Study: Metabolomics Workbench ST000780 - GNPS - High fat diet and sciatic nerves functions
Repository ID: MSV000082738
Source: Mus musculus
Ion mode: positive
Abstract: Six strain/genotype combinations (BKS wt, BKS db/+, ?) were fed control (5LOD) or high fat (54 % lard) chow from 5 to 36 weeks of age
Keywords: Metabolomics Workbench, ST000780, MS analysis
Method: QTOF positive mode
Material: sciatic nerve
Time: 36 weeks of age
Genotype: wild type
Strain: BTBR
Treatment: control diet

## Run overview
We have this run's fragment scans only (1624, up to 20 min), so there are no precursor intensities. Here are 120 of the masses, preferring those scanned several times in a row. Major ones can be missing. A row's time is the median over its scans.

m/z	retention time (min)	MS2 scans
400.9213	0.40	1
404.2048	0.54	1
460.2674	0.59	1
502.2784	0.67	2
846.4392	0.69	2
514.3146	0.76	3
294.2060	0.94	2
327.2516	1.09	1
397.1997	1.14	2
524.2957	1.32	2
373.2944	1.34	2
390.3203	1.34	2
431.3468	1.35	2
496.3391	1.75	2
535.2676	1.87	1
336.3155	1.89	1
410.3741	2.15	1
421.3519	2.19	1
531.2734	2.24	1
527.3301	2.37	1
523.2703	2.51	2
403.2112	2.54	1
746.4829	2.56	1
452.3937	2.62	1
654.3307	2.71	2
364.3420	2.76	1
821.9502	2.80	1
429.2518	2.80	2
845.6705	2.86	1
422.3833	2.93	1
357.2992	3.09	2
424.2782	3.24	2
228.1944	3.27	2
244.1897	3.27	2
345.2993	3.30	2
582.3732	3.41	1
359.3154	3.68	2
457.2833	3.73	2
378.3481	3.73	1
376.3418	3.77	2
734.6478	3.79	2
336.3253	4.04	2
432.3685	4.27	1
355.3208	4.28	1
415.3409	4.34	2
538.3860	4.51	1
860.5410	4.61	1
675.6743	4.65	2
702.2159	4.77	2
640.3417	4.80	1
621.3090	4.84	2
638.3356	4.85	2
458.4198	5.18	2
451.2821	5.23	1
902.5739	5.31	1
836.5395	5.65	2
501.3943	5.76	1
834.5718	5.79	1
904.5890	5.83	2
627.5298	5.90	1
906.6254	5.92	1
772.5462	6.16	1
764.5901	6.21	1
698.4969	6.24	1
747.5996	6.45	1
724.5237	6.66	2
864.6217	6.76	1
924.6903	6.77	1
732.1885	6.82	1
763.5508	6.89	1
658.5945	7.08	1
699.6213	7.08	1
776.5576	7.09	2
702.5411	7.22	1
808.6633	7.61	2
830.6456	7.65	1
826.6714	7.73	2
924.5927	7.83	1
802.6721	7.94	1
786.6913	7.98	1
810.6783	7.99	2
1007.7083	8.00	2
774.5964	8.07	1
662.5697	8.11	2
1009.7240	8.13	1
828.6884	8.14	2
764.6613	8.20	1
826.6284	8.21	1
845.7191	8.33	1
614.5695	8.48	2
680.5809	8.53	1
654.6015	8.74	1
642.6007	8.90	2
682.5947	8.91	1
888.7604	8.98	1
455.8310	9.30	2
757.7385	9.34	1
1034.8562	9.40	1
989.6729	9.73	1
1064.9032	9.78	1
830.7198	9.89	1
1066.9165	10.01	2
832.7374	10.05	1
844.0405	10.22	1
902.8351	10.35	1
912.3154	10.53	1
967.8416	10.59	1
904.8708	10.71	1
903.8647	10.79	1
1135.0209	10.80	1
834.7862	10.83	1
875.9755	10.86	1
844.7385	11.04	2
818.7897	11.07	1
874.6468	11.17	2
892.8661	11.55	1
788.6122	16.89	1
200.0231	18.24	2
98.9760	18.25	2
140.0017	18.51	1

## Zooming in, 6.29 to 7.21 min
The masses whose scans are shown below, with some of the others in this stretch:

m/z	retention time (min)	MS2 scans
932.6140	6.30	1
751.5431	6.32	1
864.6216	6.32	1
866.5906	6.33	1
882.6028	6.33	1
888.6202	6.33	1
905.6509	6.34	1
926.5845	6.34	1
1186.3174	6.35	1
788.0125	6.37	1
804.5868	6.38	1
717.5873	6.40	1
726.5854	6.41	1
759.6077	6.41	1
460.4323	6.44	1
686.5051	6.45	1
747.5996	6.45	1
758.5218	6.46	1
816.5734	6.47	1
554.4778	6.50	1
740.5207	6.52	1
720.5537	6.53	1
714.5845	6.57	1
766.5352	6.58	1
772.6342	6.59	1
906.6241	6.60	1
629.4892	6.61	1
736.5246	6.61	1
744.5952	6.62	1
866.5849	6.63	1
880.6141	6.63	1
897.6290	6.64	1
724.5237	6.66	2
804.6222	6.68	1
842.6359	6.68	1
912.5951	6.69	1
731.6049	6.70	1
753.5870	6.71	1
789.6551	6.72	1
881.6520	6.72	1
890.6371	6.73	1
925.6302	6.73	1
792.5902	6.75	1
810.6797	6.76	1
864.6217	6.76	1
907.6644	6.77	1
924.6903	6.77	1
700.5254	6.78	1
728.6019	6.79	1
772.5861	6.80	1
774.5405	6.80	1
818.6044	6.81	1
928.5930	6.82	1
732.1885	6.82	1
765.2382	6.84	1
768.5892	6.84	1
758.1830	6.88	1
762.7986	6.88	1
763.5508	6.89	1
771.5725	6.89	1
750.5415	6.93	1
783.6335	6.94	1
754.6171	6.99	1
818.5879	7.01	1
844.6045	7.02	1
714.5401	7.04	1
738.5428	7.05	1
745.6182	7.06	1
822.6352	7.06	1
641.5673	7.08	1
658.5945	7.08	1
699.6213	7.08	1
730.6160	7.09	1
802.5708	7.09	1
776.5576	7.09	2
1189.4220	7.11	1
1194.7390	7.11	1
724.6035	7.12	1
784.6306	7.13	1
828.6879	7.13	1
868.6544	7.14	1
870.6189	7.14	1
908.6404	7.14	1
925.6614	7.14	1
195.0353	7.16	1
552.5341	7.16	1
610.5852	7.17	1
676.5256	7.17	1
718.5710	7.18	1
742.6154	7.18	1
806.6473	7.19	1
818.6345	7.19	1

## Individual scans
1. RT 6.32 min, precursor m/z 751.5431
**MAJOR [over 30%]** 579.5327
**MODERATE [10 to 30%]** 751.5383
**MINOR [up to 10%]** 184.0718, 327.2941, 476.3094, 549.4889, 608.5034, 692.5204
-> Ion formula probably C40H80O10P+.
Fragment ions:
  579.5327 = C37H71O4+

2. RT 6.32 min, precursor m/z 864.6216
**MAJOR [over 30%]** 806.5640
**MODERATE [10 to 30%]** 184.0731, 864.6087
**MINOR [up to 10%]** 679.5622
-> Ion formula probably C46H90NO11S+. This scan alone may not settle the call.

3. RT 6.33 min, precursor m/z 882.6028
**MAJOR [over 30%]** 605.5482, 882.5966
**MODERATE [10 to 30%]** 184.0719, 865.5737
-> Lipid: PI 36:1 (C45H85O13P, [M+NH4]+).
Fragment ions:
  605.5482 = C39H73O4+

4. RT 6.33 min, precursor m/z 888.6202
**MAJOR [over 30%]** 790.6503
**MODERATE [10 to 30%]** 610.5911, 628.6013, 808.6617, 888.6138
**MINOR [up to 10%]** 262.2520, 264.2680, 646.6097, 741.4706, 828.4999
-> Ion formula C48H90NO11S+; adduct and structure open.

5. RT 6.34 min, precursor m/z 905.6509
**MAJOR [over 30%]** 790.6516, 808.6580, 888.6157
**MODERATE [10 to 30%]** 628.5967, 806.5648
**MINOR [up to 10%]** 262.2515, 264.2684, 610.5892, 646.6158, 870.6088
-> A weak lead: SHexCer 42:3;O2, C48H89NO11S, [M+NH4]+.
Fragment ions:
  806.5648 = C46H80NO8S+
  646.6158 = C42H80NO3+
  262.2515 = C18H32N+

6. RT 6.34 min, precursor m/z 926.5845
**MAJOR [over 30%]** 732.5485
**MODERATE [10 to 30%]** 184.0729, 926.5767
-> Appears at about the same time as scan 5, and together they fit one molecule, C48H89NO11S, as [M+NH4]+ there and [M+K]+ here. From this scan alone: Ion formula probably C51H86NNaO10P+. This ion alone may not settle the call.

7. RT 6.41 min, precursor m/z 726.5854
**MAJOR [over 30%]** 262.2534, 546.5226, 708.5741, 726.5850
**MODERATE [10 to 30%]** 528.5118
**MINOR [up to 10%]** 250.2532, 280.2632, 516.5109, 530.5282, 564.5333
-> Probably HexCer 36:2;O2, C42H79NO8, as [M+H]+.
Fragment ions:
  726.5850 = C42H80NO8+ precursor
  708.5741 = C42H78NO7+ (H2O lost)
  564.5333 = C36H70NO3+
  546.5226 = C36H68NO2+
  280.2632 = C18H34NO+
  262.2534 = C18H32N+

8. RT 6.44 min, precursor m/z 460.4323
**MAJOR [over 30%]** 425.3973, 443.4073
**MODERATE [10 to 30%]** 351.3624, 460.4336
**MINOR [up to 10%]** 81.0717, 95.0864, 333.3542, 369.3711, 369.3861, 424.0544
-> Likely formula C27H54O4 ([M+NH4]+, ion C27H58NO4+). Likely class: Glycerolipids.
Fragment ions:
  460.4336 = C27H58NO4+ precursor
  443.4073 = C27H55O4+ (NH3 lost)
  425.3973 = C27H53O3+ (H2O + NH3 lost)
  351.3624 = C24H47O+
  333.3542 = C24H45+

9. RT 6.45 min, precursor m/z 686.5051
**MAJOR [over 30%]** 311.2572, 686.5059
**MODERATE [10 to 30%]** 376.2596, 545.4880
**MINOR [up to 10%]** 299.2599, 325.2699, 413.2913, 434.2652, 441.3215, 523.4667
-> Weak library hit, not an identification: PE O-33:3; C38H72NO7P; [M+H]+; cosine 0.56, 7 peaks. No confident formula. Precursor loses C2H8NO4P to 545.4880.

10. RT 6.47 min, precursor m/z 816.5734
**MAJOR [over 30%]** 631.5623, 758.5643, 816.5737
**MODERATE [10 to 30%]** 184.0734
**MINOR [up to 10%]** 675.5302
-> Lipid: PS 38:2 (C44H82NO10P, [M+H]+). Only the total of carbons and double bonds is known.
Fragment ions:
  816.5737 = C44H83NO10P+ precursor
  675.5302 = C38H76O7P+

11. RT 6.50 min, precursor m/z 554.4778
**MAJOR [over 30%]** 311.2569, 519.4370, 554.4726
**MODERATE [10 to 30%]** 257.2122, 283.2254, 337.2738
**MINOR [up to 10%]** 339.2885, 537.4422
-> [M+NH4]+ of DG 30:2, C33H60O5 (rule-based lipid annotation).
Fragment ions:
  554.4726 = C33H64NO5+ precursor
  337.2738 = C21H37O3+
  311.2569 = C19H35O3+
  283.2254 = C17H31O3+
  257.2122 = C15H29O3+

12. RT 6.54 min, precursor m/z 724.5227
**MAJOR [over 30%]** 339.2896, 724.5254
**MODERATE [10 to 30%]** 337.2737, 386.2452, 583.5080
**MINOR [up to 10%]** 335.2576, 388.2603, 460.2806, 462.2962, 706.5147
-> A weak lead: PE O-36:5, C41H74NO7P, [M+H]+.
Fragment ions:
  724.5254 = C41H75NO7P+ precursor
  706.5147 = C41H73NO6P+ (H2O lost)
  583.5080 = C39H67O3+
  462.2962 = C23H45NO6P+
  460.2806 = C23H43NO6P+
  388.2603 = C20H39NO4P+
  386.2452 = C20H37NO4P+
  339.2896 = C21H39O3+
  337.2737 = C21H37O3+
  335.2576 = C21H35O3+

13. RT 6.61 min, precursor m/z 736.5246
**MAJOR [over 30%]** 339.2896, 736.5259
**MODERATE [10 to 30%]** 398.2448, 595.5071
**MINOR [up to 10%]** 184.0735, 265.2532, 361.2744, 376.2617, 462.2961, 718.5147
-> Ion formula probably C42H75NO7P+.
Fragment ions:
  736.5259 = C42H75NO7P+ precursor
  718.5147 = C42H73NO6P+ (H2O lost)
  462.2961 = C23H45NO6P+
  398.2448 = C21H37NO4P+
  361.2744 = C23H37O3+
  339.2896 = C21H39O3+
  184.0735 = C5H15NO4P+

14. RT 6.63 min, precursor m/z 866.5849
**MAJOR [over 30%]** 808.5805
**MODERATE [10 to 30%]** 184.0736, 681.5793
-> Lipid PS 42:5 (C48H84NO10P, [M+H]+); chains and positions are not fixed.
Fragment ions:
  808.5805 = C46H83NO8P+ (C2H2O2 lost)
  184.0736 = C5H15NO4P+

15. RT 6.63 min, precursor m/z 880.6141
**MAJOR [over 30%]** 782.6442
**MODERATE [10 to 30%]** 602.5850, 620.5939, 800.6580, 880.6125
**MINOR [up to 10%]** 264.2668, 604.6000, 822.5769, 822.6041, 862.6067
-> Ion formula C46H90NO12S+; adduct and structure open.

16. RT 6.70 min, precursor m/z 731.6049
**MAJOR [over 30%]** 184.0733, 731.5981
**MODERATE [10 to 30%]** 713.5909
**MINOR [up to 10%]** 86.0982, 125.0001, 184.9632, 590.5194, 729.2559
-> SM 36:1;O2, C41H83N2O6P, [M+H]+; sphingomyelin by its class-specific fragments.
Fragment ions:
  184.0733 = C5H15NO4P+
  125.0001 = C2H6O4P+

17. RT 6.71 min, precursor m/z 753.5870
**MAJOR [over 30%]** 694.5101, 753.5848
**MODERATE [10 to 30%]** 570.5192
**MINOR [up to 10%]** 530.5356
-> Appears at about the same time as scan 16, and together they fit one molecule, C41H83N2O6P, as [M+H]+ there and [M+Na]+ here. That would make the ion C41H83N2NaO6P+.

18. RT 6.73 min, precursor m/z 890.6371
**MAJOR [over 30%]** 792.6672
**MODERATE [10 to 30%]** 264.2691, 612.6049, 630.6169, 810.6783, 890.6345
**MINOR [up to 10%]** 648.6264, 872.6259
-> Ion formula C48H92NO11S+; adduct and structure open. Likely class: Sphingolipids.
Fragment ions:
  890.6345 = C48H92NO11S+ precursor
  810.6783 = C48H92NO8+ (SO3 lost)
  792.6672 = C48H90NO7+ (H2O4S lost)
  648.6264 = C42H82NO3+
  630.6169 = C42H80NO2+
  264.2691 = C18H34N+

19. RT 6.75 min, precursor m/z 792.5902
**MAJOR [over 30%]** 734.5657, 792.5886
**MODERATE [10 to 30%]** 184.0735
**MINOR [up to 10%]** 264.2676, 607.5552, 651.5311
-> Probably PC O-38:6, C46H82NO7P, as [M+H]+.
Fragment ions:
  792.5886 = C46H83NO7P+ precursor
  734.5657 = C44H79O6P+•
  184.0735 = C5H15NO4P+

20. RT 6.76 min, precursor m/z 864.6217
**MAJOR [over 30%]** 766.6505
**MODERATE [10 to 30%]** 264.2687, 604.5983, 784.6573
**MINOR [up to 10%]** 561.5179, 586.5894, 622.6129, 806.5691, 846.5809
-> Ion formula probably C46H90NO11S+. This scan alone may not settle the call.

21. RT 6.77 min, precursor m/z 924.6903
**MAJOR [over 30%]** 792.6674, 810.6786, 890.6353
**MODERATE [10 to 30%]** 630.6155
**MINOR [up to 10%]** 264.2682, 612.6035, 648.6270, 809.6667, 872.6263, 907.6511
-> Ion formula C48H98N3O11S+; adduct and structure open. This ion alone may not settle the call.
Fragment ions:
  612.6035 = C37H78N3O3+
  264.2682 = C18H34N+

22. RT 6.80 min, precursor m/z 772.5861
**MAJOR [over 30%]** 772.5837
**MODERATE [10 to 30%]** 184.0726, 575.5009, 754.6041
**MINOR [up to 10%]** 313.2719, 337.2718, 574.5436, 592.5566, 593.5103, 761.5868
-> Ion formula probably C43H83NO8P+. Likely class: Glycerophospholipids.
Fragment ions:
  772.5837 = C43H83NO8P+ precursor
  575.5009 = C37H67O4+
  574.5436 = C34H72NO5+
  337.2718 = C21H37O3+
  184.0726 = C5H15NO4P+

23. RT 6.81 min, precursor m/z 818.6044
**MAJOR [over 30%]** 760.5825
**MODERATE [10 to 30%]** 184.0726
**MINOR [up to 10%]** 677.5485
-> A weak lead: PC O-40:7, C48H84NO7P, [M+H]+.
Fragment ions:
  760.5825 = C46H81O6P+•
  184.0726 = C5H15NO4P+

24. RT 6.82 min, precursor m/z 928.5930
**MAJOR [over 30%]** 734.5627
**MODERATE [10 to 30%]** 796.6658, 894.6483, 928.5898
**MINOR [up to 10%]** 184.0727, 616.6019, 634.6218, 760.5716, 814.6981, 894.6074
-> Probably SHexCer 42:2;O2, C48H91NO11S, as [M+K]+. This ion alone may not settle the call.
Fragment ions:
  928.5898 = C48H91KNO11S+ precursor
  796.6658 = C47H90NO8+
  734.5627 = C40H80NO8S+

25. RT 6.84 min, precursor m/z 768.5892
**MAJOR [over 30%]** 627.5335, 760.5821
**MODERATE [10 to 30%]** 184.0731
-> Ion formula probably C44H83NO7P+.

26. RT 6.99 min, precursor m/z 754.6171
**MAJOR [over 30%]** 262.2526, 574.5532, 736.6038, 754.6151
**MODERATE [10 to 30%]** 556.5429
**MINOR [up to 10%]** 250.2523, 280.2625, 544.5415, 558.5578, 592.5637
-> Ion formula C44H84NO8+; adduct and structure open. Likely class: Sphingolipids.
Fragment ions:
  754.6151 = C44H84NO8+ precursor
  592.5637 = C38H74NO3+
  574.5532 = C38H72NO2+
  280.2625 = C18H34NO+
  262.2526 = C18H32N+

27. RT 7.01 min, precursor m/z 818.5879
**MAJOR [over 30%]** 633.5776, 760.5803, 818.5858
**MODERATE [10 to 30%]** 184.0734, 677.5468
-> PS 38:1, C44H84NO10P, [M+H]+; phosphatidylserine by its class-specific fragments.
Fragment ions:
  818.5858 = C44H85NO10P+ precursor
  677.5468 = C38H78O7P+

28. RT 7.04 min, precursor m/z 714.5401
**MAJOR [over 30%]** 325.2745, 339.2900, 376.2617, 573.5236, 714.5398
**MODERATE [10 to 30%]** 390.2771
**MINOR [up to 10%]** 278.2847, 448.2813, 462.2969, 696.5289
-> Ion formula probably C40H77NO7P+.
Fragment ions:
  714.5398 = C40H77NO7P+ precursor
  696.5289 = C40H75NO6P+ (H2O lost)
  573.5236 = C38H69O3+
  462.2969 = C23H45NO6P+
  339.2900 = C21H39O3+
  325.2745 = C20H37O3+

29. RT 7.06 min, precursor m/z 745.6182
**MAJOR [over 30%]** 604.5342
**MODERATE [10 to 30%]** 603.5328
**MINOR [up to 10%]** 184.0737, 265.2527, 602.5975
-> A weak lead: PE-Cer 40:1;O2, C42H85N2O6P, [M+H]+.
Fragment ions:
  184.0737 = C5H15NO4P+

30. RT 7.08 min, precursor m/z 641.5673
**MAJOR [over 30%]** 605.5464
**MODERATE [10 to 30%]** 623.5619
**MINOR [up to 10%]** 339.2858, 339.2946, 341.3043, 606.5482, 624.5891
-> Ion formula probably C39H77O6+. This ion alone may not settle the call.

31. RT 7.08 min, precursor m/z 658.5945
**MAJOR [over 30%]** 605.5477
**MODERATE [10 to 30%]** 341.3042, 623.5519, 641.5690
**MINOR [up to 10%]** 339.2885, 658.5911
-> Ion formula C39H80NO6+; adduct and structure open.
Fragment ions:
  658.5911 = C39H80NO6+ precursor
  641.5690 = C39H77O6+ (NH3 lost)
  605.5477 = C39H73O4+ (2 H2O + NH3 lost)
  341.3042 = C21H41O3+
  339.2885 = C21H39O3+

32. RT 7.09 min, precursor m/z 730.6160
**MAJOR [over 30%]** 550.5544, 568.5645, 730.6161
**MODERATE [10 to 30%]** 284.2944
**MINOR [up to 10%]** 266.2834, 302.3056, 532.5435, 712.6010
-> Probably HexCer 36:0;O2, C42H83NO8, as [M+H]+.
Fragment ions:
  730.6161 = C42H84NO8+ precursor
  568.5645 = C36H74NO3+
  550.5544 = C36H72NO2+
  284.2944 = C18H38NO+

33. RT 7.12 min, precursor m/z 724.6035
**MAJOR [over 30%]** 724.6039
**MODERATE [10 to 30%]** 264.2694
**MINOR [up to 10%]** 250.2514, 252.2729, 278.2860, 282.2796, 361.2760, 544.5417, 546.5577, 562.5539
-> Ion formula C43H82NO7+; adduct and structure open. Likely class: Sphingolipids.
Fragment ions:
  724.6039 = C43H82NO7+ precursor
  562.5539 = C37H72NO2+
  546.5577 = C37H72NO+
  361.2760 = C23H37O3+
  282.2796 = C18H36NO+
  278.2860 = C19H36N+
  264.2694 = C18H34N+

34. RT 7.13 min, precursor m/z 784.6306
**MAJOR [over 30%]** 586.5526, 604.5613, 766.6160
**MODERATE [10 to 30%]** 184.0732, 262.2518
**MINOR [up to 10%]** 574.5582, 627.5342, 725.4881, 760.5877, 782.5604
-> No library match. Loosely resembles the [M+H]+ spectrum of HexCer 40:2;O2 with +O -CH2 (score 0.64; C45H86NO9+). No confident formula.

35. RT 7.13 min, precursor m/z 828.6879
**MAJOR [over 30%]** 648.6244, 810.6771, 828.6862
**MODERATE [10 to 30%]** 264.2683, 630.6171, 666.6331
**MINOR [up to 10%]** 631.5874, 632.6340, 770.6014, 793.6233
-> Ion formula C48H94NO9+; adduct and structure open. Likely class: Sphingolipids.
Fragment ions:
  828.6862 = C48H94NO9+ precursor
  810.6771 = C48H92NO8+ (H2O lost)
  666.6331 = C46H82O2+•
  648.6244 = C46H80O+•
  630.6171 = C42H80NO2+
  264.2683 = C18H34N+

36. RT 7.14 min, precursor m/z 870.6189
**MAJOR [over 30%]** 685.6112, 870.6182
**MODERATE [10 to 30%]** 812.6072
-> Ion formula C48H89NO10P+; adduct and structure open. Likely class: Glycerophospholipids.
Fragment ions:
  870.6182 = C48H89NO10P+ precursor
  685.6112 = C45H81O4+

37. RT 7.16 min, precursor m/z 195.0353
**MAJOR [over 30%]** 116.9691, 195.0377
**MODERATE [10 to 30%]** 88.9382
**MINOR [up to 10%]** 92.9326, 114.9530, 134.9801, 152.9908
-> Reads as inorganic or metal-containing ion.

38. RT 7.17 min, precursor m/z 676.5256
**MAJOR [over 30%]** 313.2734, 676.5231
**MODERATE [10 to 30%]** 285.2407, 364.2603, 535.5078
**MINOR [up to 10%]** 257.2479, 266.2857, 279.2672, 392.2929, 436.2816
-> C37H74NO7P, [M+H]+: PE O-32:1 or an isomer (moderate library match). (ether phosphatidylethanolamine).
Fragment ions:
  676.5231 = C37H75NO7P+ precursor
  392.2929 = C20H43NO4P+
  364.2603 = C18H39NO4P+
  313.2734 = C19H37O3+
  266.2857 = C18H36N+
  257.2479 = C16H33O2+

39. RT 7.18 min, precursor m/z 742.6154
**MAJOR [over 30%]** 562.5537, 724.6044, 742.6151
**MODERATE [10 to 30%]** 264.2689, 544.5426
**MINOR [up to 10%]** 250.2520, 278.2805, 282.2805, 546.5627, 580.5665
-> Lipid HexCer 37:1;O2 (C43H83NO8, [M+H]+); chains and positions are not fixed.
Fragment ions:
  742.6151 = C43H84NO8+ precursor
  724.6044 = C43H82NO7+ (H2O lost)
  580.5665 = C37H74NO3+
  562.5537 = C37H72NO2+
  544.5426 = C37H70NO+
  264.2689 = C18H34N+

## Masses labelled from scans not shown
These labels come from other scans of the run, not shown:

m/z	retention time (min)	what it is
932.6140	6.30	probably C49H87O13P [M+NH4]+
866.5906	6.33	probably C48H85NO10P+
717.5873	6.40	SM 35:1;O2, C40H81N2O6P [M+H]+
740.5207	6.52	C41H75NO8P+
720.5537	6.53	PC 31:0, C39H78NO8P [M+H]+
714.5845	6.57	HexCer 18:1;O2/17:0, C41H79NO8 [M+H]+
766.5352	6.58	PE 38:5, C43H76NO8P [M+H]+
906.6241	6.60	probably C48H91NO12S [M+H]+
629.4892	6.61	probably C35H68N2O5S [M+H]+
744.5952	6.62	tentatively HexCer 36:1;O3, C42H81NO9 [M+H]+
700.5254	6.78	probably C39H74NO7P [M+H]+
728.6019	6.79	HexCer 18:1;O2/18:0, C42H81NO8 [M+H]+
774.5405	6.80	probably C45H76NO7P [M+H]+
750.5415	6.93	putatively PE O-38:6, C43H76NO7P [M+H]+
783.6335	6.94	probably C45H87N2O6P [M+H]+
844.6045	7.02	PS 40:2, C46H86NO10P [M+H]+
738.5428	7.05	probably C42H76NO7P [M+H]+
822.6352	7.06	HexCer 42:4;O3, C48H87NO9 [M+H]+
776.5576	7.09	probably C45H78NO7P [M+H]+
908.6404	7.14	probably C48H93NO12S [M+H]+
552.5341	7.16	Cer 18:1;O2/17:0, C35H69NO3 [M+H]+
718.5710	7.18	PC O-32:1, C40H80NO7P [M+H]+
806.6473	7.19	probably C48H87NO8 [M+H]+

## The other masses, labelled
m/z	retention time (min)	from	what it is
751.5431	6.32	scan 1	tentatively C40H80O10P+
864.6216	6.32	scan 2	tentatively C46H90NO11S+
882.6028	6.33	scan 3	PI 36:1, C45H85O13P [M+NH4]+
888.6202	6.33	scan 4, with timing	probably [M+H]+ of the molecule that gives 905.6509 (tentatively SHexCer 42:3;O2)
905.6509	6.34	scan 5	tentatively SHexCer 42:3;O2, C48H89NO11S [M+NH4]+
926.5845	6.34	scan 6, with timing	tentatively C51H86NNaO10P+, though it may just be [M+K]+ of the molecule that gives 905.6509 (tentatively SHexCer 42:3;O2)
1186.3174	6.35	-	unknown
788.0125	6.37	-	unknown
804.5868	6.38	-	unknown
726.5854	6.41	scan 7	likely HexCer 36:2;O2, C42H79NO8 [M+H]+
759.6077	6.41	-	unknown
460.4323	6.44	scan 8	probably C27H54O4 [M+NH4]+
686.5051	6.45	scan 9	unknown
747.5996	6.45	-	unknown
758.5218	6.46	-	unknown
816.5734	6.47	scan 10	PS 38:2, C44H82NO10P [M+H]+
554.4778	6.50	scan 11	DG 30:2, C33H60O5 [M+NH4]+
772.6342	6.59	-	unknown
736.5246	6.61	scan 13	tentatively C42H75NO7P+
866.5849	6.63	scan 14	PS 42:5, C48H84NO10P [M+H]+
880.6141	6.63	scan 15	probably C46H90NO12S+
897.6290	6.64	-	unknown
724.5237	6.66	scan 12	tentatively PE O-36:5, C41H74NO7P [M+H]+
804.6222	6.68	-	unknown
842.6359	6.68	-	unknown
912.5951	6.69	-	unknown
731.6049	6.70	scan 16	SM 36:1;O2, C41H83N2O6P [M+H]+
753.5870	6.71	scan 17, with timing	probably [M+Na]+ of the molecule that gives 731.6049 (SM 36:1;O2)
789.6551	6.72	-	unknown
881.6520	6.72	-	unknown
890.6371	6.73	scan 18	C48H92NO11S+
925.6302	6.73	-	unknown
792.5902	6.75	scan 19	likely PC O-38:6, C46H82NO7P [M+H]+
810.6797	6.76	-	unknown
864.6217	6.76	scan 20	tentatively C46H90NO11S+
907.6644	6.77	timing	probably [M+NH4]+ of the molecule that gives 928.5930 (likely SHexCer 42:2;O2)
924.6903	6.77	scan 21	probably C48H98N3O11S+
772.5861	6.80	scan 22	tentatively C43H83NO8P+
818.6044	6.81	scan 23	tentatively PC O-40:7, C48H84NO7P [M+H]+
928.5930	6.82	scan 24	likely SHexCer 42:2;O2, C48H91NO11S [M+K]+
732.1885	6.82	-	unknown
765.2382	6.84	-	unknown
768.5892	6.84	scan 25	tentatively C44H83NO7P+
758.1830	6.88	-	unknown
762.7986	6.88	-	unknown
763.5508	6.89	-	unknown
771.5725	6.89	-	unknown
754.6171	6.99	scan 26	C44H84NO8+
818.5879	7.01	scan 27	PS 38:1, C44H84NO10P [M+H]+
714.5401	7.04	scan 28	tentatively C40H77NO7P+
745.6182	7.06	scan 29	tentatively PE-Cer 40:1;O2, C42H85N2O6P [M+H]+
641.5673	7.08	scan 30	tentatively C39H77O6+
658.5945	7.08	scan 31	C39H80NO6+
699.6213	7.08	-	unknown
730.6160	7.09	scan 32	likely HexCer 36:0;O2, C42H83NO8 [M+H]+
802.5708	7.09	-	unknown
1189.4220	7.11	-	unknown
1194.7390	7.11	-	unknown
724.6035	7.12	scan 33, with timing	probably [M+H-H2O]+ of the molecule that gives 742.6154 (HexCer 37:1;O2)
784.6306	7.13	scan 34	unknown
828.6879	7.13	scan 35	C48H94NO9+
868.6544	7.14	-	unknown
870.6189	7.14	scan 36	C48H89NO10P+
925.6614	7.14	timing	probably [M+NH4]+ of the molecule that gives 908.6404 (C48H93NO12S)
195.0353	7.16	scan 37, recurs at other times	probably an inorganic or metal-containing ion (perhaps background, or a peak's tail)
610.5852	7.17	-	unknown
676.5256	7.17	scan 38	tentatively PE O-32:1 or an isomer, C37H74NO7P [M+H]+
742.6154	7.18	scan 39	HexCer 37:1;O2, C43H83NO8 [M+H]+
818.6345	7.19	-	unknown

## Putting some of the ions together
- At 6.34 min, 2 masses probably come from one molecule, tentatively SHexCer 42:3;O2 (C48H89NO11S): 905.6509 [M+NH4]+ and 888.6202 [M+H]+.
- At 6.70 min, 2 masses probably come from one molecule, SM 36:1;O2 (C41H83N2O6P): 731.6049 [M+H]+ and 753.5870 [M+Na]+.
- At 6.82 min, 2 masses probably come from one molecule, likely SHexCer 42:2;O2 (C48H91NO11S): 928.5930 [M+K]+ and 907.6644 [M+NH4]+.
- At 7.14 min, 2 masses probably come from one molecule, C48H93NO12S: 908.6404 [M+H]+ and 925.6614 [M+NH4]+.
- At 7.18 min, 2 masses probably come from one molecule, HexCer 37:1;O2 (C43H83NO8): 742.6154 [M+H]+ and 724.6035 [M+H-H2O]+.